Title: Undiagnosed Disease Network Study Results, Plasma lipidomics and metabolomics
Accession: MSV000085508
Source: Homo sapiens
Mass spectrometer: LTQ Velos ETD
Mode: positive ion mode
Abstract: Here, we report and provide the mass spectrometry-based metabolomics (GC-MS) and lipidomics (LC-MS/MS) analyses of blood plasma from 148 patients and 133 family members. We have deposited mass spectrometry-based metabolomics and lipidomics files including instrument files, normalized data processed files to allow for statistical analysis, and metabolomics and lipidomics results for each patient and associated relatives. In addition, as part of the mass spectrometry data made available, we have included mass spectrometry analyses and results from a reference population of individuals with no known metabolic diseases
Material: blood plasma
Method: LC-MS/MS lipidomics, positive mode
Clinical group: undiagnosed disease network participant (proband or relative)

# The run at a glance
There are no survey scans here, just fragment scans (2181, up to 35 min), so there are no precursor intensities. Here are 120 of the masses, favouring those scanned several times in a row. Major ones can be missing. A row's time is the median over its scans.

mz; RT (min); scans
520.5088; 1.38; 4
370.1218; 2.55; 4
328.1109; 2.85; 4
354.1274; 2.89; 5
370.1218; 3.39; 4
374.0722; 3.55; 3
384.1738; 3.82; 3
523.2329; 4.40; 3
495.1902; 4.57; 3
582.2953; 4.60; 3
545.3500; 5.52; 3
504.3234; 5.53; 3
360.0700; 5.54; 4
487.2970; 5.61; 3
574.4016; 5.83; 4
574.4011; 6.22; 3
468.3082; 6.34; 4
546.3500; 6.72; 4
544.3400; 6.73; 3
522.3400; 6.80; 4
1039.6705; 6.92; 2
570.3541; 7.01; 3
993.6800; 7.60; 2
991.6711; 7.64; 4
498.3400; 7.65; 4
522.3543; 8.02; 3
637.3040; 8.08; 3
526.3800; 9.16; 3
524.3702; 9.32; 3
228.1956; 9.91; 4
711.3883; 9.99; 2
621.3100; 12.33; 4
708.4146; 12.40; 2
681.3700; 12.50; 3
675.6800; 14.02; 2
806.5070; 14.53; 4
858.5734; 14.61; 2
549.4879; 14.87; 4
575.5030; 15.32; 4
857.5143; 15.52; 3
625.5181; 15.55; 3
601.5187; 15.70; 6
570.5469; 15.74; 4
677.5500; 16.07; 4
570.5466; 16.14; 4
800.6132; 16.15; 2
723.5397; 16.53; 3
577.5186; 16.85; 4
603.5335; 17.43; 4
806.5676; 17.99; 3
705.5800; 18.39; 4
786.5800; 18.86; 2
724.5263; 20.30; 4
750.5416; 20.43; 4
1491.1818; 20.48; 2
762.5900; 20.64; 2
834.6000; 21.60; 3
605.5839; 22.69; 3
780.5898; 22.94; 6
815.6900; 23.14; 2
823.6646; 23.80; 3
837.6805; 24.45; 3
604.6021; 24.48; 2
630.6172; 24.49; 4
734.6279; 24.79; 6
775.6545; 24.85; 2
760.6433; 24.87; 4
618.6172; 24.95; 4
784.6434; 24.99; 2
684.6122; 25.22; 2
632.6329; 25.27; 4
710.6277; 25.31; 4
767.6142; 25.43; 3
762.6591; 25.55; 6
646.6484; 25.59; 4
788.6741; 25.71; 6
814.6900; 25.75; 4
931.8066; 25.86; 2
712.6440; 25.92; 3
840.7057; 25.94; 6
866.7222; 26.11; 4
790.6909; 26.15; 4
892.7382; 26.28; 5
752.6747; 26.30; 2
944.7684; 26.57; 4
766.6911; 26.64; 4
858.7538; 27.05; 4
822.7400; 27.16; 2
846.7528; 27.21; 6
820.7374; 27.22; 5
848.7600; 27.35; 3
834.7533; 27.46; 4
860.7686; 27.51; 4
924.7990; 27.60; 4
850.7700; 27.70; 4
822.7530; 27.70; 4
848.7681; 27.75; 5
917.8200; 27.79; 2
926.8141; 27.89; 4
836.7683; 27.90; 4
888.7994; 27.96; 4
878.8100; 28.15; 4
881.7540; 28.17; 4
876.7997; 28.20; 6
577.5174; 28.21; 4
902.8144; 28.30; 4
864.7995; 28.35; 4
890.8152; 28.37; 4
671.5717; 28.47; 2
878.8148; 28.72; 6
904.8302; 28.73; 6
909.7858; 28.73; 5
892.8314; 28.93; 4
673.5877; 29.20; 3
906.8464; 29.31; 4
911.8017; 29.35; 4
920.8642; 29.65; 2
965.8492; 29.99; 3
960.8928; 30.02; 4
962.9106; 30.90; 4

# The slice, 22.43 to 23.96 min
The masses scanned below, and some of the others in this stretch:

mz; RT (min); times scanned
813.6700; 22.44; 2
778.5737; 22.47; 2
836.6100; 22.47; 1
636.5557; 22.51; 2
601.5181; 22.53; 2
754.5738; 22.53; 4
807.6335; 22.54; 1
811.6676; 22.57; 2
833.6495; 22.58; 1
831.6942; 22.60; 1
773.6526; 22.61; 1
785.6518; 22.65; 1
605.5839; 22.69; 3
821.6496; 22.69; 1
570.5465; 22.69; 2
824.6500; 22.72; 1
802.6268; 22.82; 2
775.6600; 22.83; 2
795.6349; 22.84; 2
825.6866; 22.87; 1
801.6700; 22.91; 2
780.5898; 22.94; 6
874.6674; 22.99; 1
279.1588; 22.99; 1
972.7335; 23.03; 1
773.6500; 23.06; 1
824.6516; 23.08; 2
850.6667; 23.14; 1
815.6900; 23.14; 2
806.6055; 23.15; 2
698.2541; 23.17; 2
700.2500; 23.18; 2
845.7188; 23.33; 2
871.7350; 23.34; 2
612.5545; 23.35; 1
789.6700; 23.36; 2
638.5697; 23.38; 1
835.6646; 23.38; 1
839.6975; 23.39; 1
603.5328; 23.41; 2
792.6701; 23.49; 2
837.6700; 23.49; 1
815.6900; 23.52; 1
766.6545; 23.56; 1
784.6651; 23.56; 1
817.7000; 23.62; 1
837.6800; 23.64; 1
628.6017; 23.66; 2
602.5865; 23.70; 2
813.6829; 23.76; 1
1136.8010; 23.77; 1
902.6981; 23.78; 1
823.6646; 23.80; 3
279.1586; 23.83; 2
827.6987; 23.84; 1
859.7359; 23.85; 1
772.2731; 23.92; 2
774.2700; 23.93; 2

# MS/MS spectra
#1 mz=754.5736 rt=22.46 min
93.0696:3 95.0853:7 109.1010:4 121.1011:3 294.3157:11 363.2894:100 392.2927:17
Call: Ion formula C43H81NO7P+; adduct and structure open. Class: Glycerophospholipids.
Peaks: 95.0853: C7H11+; 294.3157: C20H40N+; 363.2894: C23H39O3+; 392.2927: C20H43NO4P+

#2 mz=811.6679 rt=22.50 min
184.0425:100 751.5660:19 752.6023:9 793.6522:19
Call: Ion formula probably C47H92N2O6P+. A better scan would help confirm this.

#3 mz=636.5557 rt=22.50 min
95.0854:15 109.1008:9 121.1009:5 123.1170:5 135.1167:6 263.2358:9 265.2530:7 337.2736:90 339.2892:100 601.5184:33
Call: The fragments point to diacylglycerol: DG 18:1_18:2, C39H70O5, [M+NH4]+. Chain lengths come from the fragments; sn-positions and double-bond positions are open.
Peaks: 95.0854: C7H11+; 109.1008: C8H13+; 121.1009: C9H13+; 123.1170: C9H15+; 135.1167: C10H15+; 263.2358: C18H31O+; 265.2530: C18H33O+; 337.2736: C21H37O3+; 339.2892: C21H39O3+; 601.5184: C39H69O4+

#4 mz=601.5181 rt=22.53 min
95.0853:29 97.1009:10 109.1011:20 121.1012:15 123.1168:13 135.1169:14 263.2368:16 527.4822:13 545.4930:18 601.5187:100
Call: Appears at about the same time as scan 3, and the two masses fit one molecule, C39H70O5, as [M+NH4]+ there and [M+H-H2O]+ here. That would make the ion C39H69O4+.
Peaks: 95.0853: C7H11+; 97.1009: C7H13+; 109.1011: C8H13+; 121.1012: C9H13+; 123.1168: C9H15+; 135.1169: C10H15+; 263.2368: C18H31O+; 527.4822: C36H63O2+; 545.4930: C36H65O3+; 601.5187: precursor

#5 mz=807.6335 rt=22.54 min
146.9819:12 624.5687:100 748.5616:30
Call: Tentatively the lipid SM 40:2;O2 (C45H89N2O6P, [M+Na]+).
Peaks: 146.9819: C2H5NaO4P+; 748.5616: C42H80NNaO6P+

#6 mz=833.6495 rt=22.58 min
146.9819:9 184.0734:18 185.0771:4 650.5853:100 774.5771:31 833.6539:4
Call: Ion C47H91N2NaO6P+, likely [M+Na]+ of C47H91N2O6P; structure open. Class: Sphingolipids.
Peaks: 146.9819: C2H5NaO4P+; 774.5771: C44H82NNaO6P+; 833.6539: precursor

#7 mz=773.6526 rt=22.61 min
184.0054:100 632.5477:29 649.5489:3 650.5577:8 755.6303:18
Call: Ion formula C44H90N2O6P+; adduct and structure open. A better scan would help confirm this. Much of the strong signal is not assigned to this ion.

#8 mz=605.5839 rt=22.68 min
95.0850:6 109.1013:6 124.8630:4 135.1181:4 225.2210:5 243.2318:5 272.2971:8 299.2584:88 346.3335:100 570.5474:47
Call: Reads as inorganic or metal-containing ion. A better scan would help confirm this.

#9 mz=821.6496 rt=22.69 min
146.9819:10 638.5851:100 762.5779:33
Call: Ion C46H91N2NaO6P+, likely [M+Na]+ of C46H91N2O6P; structure open. Class: Sphingolipids.
Peaks: 146.9819: C2H5NaO4P+; 762.5779: C43H82NNaO6P+

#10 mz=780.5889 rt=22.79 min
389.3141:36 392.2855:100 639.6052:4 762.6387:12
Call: Ion formula probably C45H83NO7P+. Class: Glycerophospholipids. A better scan would help confirm this.

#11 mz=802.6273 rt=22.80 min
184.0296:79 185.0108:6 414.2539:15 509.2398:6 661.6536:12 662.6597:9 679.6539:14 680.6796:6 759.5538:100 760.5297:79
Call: Ion formula probably C45H89NO8P+. A better scan would help confirm this. Much of the strong signal is not assigned to this ion.

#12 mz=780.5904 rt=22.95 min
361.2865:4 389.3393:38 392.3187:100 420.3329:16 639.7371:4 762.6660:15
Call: Ion formula probably C45H83NO7P+. Class: Glycerophospholipids. A better scan would help confirm this.

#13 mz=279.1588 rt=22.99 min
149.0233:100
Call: Ion C16H23O4+, likely [M+H]+ of C16H22O4; structure open. Class: Benzene and substituted derivatives.
Peaks: 149.0233: C8H5O3+
Possible structures for C16H22O4 [M+H]+ (probability): 0.27 Dibutyl phthalate, CCCCOC(=O)c1ccccc1C(=O)OCCCC; 0.07 Diisobutyl phthalate, CC(C)COC(=O)c1ccccc1C(=O)OCC(C)C; 0.06 Octyl hydrogen phthalate, CCCCCCCCOC(=O)c1ccccc1C(=O)O; 0.60 something else

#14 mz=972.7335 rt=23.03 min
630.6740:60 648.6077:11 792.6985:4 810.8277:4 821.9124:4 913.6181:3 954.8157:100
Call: Ion formula probably C54H102NO13+. Another ion of the same compound would help confirm this. Much of the strong signal is not assigned to this ion.

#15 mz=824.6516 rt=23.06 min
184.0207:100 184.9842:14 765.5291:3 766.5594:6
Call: Ion formula probably C48H91NO7P+. Much of the strong signal is not assigned to this ion.

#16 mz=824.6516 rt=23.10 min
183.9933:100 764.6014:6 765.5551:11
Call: Ion formula probably C48H91NO7P+. A better scan would help confirm this.

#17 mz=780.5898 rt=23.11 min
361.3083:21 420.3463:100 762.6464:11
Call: Ion formula probably C45H83NO7P+. A better scan would help confirm this.
Peaks: 420.3463: C26H46NO3+

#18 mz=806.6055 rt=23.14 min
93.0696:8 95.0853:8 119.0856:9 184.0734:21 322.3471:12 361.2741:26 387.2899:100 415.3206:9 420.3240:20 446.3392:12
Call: Ion formula C47H85NO7P+; adduct and structure open.
Peaks: 93.0696: C7H9+; 95.0853: C7H11+; 119.0856: C9H11+; 184.0734: C5H15NO4P+; 322.3471: C22H44N+; 361.2741: C23H37O3+; 387.2899: C25H39O3+; 415.3206: C27H43O3+; 420.3240: C22H47NO4P+; 446.3392: C24H49NO4P+

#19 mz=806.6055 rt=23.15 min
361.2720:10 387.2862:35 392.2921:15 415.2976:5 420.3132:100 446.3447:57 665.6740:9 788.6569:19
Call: Ion formula C47H85NO7P+; adduct and structure open. Class: Glycerophospholipids. A better scan would help confirm this.
Peaks: 392.2921: C20H43NO4P+

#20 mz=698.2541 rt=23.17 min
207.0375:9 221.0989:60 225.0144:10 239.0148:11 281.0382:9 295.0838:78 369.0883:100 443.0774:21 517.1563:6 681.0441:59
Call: Reads as siloxane background ion. A better scan would help confirm this.

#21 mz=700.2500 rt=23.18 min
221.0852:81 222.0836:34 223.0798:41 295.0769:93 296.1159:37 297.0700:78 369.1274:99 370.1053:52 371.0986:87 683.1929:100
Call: Reads as siloxane background ion. A better scan would help confirm this.

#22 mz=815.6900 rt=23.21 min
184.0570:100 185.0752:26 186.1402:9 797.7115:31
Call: Ion formula probably C47H94N2O6P+. What was isolated is the M+2 isotope of that ion.

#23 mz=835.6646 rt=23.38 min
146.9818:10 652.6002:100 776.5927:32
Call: Lipid SM 42:2;O2 (C47H93N2O6P, [M+Na]+); chains and positions are not fixed.
Peaks: 146.9818: C2H5NaO4P+; 776.5927: C44H84NNaO6P+

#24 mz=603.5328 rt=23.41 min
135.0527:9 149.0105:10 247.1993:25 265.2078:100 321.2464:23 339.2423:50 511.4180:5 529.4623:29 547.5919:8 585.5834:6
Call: Ion formula probably C39H71O4+. Much of the strong signal is not assigned to this ion.

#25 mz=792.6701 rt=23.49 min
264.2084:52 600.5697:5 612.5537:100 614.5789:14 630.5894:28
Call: Likely the lipid HexCer 42:2;O2 (C48H91NO8, [M+H-H2O]+). A better scan would help confirm this.
Peaks: 264.2084: C17H28O2+•; 600.5697: C40H74NO2+; 612.5537: C37H74NO5+; 614.5789: C45H74+•

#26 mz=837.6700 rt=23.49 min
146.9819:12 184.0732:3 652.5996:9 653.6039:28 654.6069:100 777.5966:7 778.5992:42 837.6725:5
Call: Tentatively the lipid SM 42:2;O2 (C47H93N2O6P, [M+Na]+). What was isolated is the M+2 isotope of that ion.

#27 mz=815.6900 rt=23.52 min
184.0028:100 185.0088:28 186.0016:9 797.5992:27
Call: Ion formula probably C47H94N2O6P+. What was isolated is the M+2 isotope of that ion.

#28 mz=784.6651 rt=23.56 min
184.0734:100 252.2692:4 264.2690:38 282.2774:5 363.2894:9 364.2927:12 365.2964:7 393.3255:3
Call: HexCer 18:1;O2/22:0, C46H89NO8, [M+H]+; hexosylceramide by its class-specific fragments. Double-bond positions are not determined.
Peaks: 264.2690: C18H34N+; 363.2894: C23H39O3+

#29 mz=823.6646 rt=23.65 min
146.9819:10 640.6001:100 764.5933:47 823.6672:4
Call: Ion C46H93N2NaO6P+, likely [M+Na]+ of C46H93N2O6P; structure open. Class: Sphingolipids.
Peaks: 146.9819: C2H5NaO4P+; 764.5933: C43H84NNaO6P+; 823.6672: precursor

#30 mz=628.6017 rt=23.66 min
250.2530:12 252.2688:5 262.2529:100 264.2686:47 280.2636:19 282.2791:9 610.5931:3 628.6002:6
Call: ceramide; Cer 42:3;O2; C42H79NO3; [M+H-H2O]+. Sum composition; the individual chains are not resolved.
Peaks: 250.2530: C17H32N+; 252.2688: C17H34N+; 262.2529: C18H32N+; 264.2686: C18H34N+; 280.2636: C18H34NO+; 282.2791: C18H36NO+; 628.6002: precursor

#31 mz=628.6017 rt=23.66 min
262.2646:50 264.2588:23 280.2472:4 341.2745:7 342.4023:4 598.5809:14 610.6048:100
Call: Ion formula C42H78NO2+; adduct and structure open. A better scan would help confirm this. Much of the strong signal is not assigned to this ion.

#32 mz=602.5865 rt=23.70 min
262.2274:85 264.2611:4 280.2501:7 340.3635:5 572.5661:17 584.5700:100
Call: Ion formula C40H76NO2+; adduct and structure open. A better scan would help confirm this.

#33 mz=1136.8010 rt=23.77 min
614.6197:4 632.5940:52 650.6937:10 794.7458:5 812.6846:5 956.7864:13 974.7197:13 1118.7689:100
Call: Ion formula probably C60H114NO18+. A better scan would help confirm this.
Peaks: 1118.7689: C60H110O18+•

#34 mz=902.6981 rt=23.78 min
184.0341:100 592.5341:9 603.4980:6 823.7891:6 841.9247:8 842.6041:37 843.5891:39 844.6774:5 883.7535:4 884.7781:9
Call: Ion formula probably C54H97NO7P+. A better scan would help confirm this. Much of the strong signal is not assigned to this ion.

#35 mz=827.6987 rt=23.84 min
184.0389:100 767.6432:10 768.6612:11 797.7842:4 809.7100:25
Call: Tentatively the lipid SM 43:2;O2 (C48H95N2O6P, [M+H]+).
Peaks: 184.0389: C11H6NO2+; 767.6432: C45H88N2O5P+; 768.6612: C46H91NO5P+

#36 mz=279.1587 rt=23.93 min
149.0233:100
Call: [M+H]+ of C16H22O4; a weak lead is Dibutyl phthalate, CCCCOC(=O)c1ccccc1C(=O)OCCCC or something close to it. Class: Benzene and substituted derivatives.
Peaks: 149.0233: C8H5O3+

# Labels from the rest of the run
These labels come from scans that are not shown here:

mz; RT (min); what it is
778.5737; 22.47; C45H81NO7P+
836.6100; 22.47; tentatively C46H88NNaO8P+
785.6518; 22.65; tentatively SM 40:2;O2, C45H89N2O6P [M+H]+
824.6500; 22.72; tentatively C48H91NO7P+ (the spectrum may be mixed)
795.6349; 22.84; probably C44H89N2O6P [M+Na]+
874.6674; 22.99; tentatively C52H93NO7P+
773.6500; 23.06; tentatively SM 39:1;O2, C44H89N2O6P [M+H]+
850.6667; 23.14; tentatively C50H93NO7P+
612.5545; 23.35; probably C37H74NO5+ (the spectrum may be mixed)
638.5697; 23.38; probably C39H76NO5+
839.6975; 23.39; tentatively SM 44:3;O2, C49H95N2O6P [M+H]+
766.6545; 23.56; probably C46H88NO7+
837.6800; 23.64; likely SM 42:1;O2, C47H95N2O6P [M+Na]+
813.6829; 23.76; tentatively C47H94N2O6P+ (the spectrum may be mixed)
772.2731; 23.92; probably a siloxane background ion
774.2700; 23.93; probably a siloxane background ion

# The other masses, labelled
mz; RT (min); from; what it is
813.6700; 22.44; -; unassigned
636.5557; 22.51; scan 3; DG 18:1_18:2, C39H70O5 [M+NH4]+
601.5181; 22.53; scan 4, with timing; probably [M+H-H2O]+ of the molecule that gives 636.5557 (DG 18:1_18:2)
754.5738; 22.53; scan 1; C43H81NO7P+
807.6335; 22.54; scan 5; tentatively SM 40:2;O2, C45H89N2O6P [M+Na]+
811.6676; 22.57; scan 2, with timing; probably [M+H]+ of the molecule that gives 833.6495 (C47H91N2O6P)
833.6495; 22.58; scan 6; probably C47H91N2O6P [M+Na]+
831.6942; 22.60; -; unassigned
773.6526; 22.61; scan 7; probably C44H90N2O6P+ (the spectrum may be mixed)
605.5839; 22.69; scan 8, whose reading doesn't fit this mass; unassigned
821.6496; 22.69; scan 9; probably C46H91N2O6P [M+Na]+
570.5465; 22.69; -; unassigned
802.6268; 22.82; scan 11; tentatively C45H89NO8P+ (the spectrum may be mixed)
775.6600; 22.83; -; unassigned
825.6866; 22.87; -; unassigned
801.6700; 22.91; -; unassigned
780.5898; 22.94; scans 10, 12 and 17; tentatively C45H83NO7P+
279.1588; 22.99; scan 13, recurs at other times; probably C16H22O4 [M+H]+ (perhaps background, or a peak's tail)
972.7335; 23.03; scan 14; tentatively C54H102NO13+ (the spectrum may be mixed)
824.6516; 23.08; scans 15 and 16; tentatively C48H91NO7P+ (the spectrum may be mixed)
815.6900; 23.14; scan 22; perhaps an isotope peak of C47H94N2O6P+
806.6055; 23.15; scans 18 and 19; C47H85NO7P+
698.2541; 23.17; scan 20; probably a siloxane background ion
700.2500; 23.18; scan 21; probably a siloxane background ion
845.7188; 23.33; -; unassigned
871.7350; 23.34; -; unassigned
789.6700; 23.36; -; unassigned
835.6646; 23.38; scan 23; SM 42:2;O2, C47H93N2O6P [M+Na]+
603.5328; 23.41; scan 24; tentatively C39H71O4+ (the spectrum may be mixed)
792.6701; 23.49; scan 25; likely HexCer 42:2;O2, C48H91NO8 [M+H-H2O]+
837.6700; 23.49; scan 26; perhaps an isotope peak of C47H93N2NaO6P+
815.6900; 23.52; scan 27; perhaps an isotope peak of C47H94N2O6P+
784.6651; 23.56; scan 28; HexCer 18:1;O2/22:0, C46H89NO8 [M+H]+
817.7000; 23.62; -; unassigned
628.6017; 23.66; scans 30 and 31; Cer 42:3;O2, C42H79NO3 [M+H-H2O]+
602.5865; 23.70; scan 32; probably C40H76NO2+
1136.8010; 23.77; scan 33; tentatively C60H114NO18+
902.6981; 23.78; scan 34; tentatively C54H97NO7P+ (the spectrum may be mixed)
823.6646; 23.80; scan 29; probably C46H93N2O6P [M+Na]+
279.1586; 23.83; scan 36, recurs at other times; tentatively Dibutyl phthalate or an isomer, C16H22O4 [M+H]+, usually a lab contaminant (perhaps background, or a peak's tail)
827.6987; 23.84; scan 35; tentatively SM 43:2;O2, C48H95N2O6P [M+H]+
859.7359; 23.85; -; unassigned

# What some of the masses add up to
- At 22.51 min, 2 masses probably come from one molecule, DG 18:1_18:2 (C39H70O5): 636.5557 [M+NH4]+ and 601.5181 [M+H-H2O]+.
- At 22.58 min, 2 masses probably come from one molecule, C47H91N2O6P: 833.6495 [M+Na]+ and 811.6676 [M+H]+.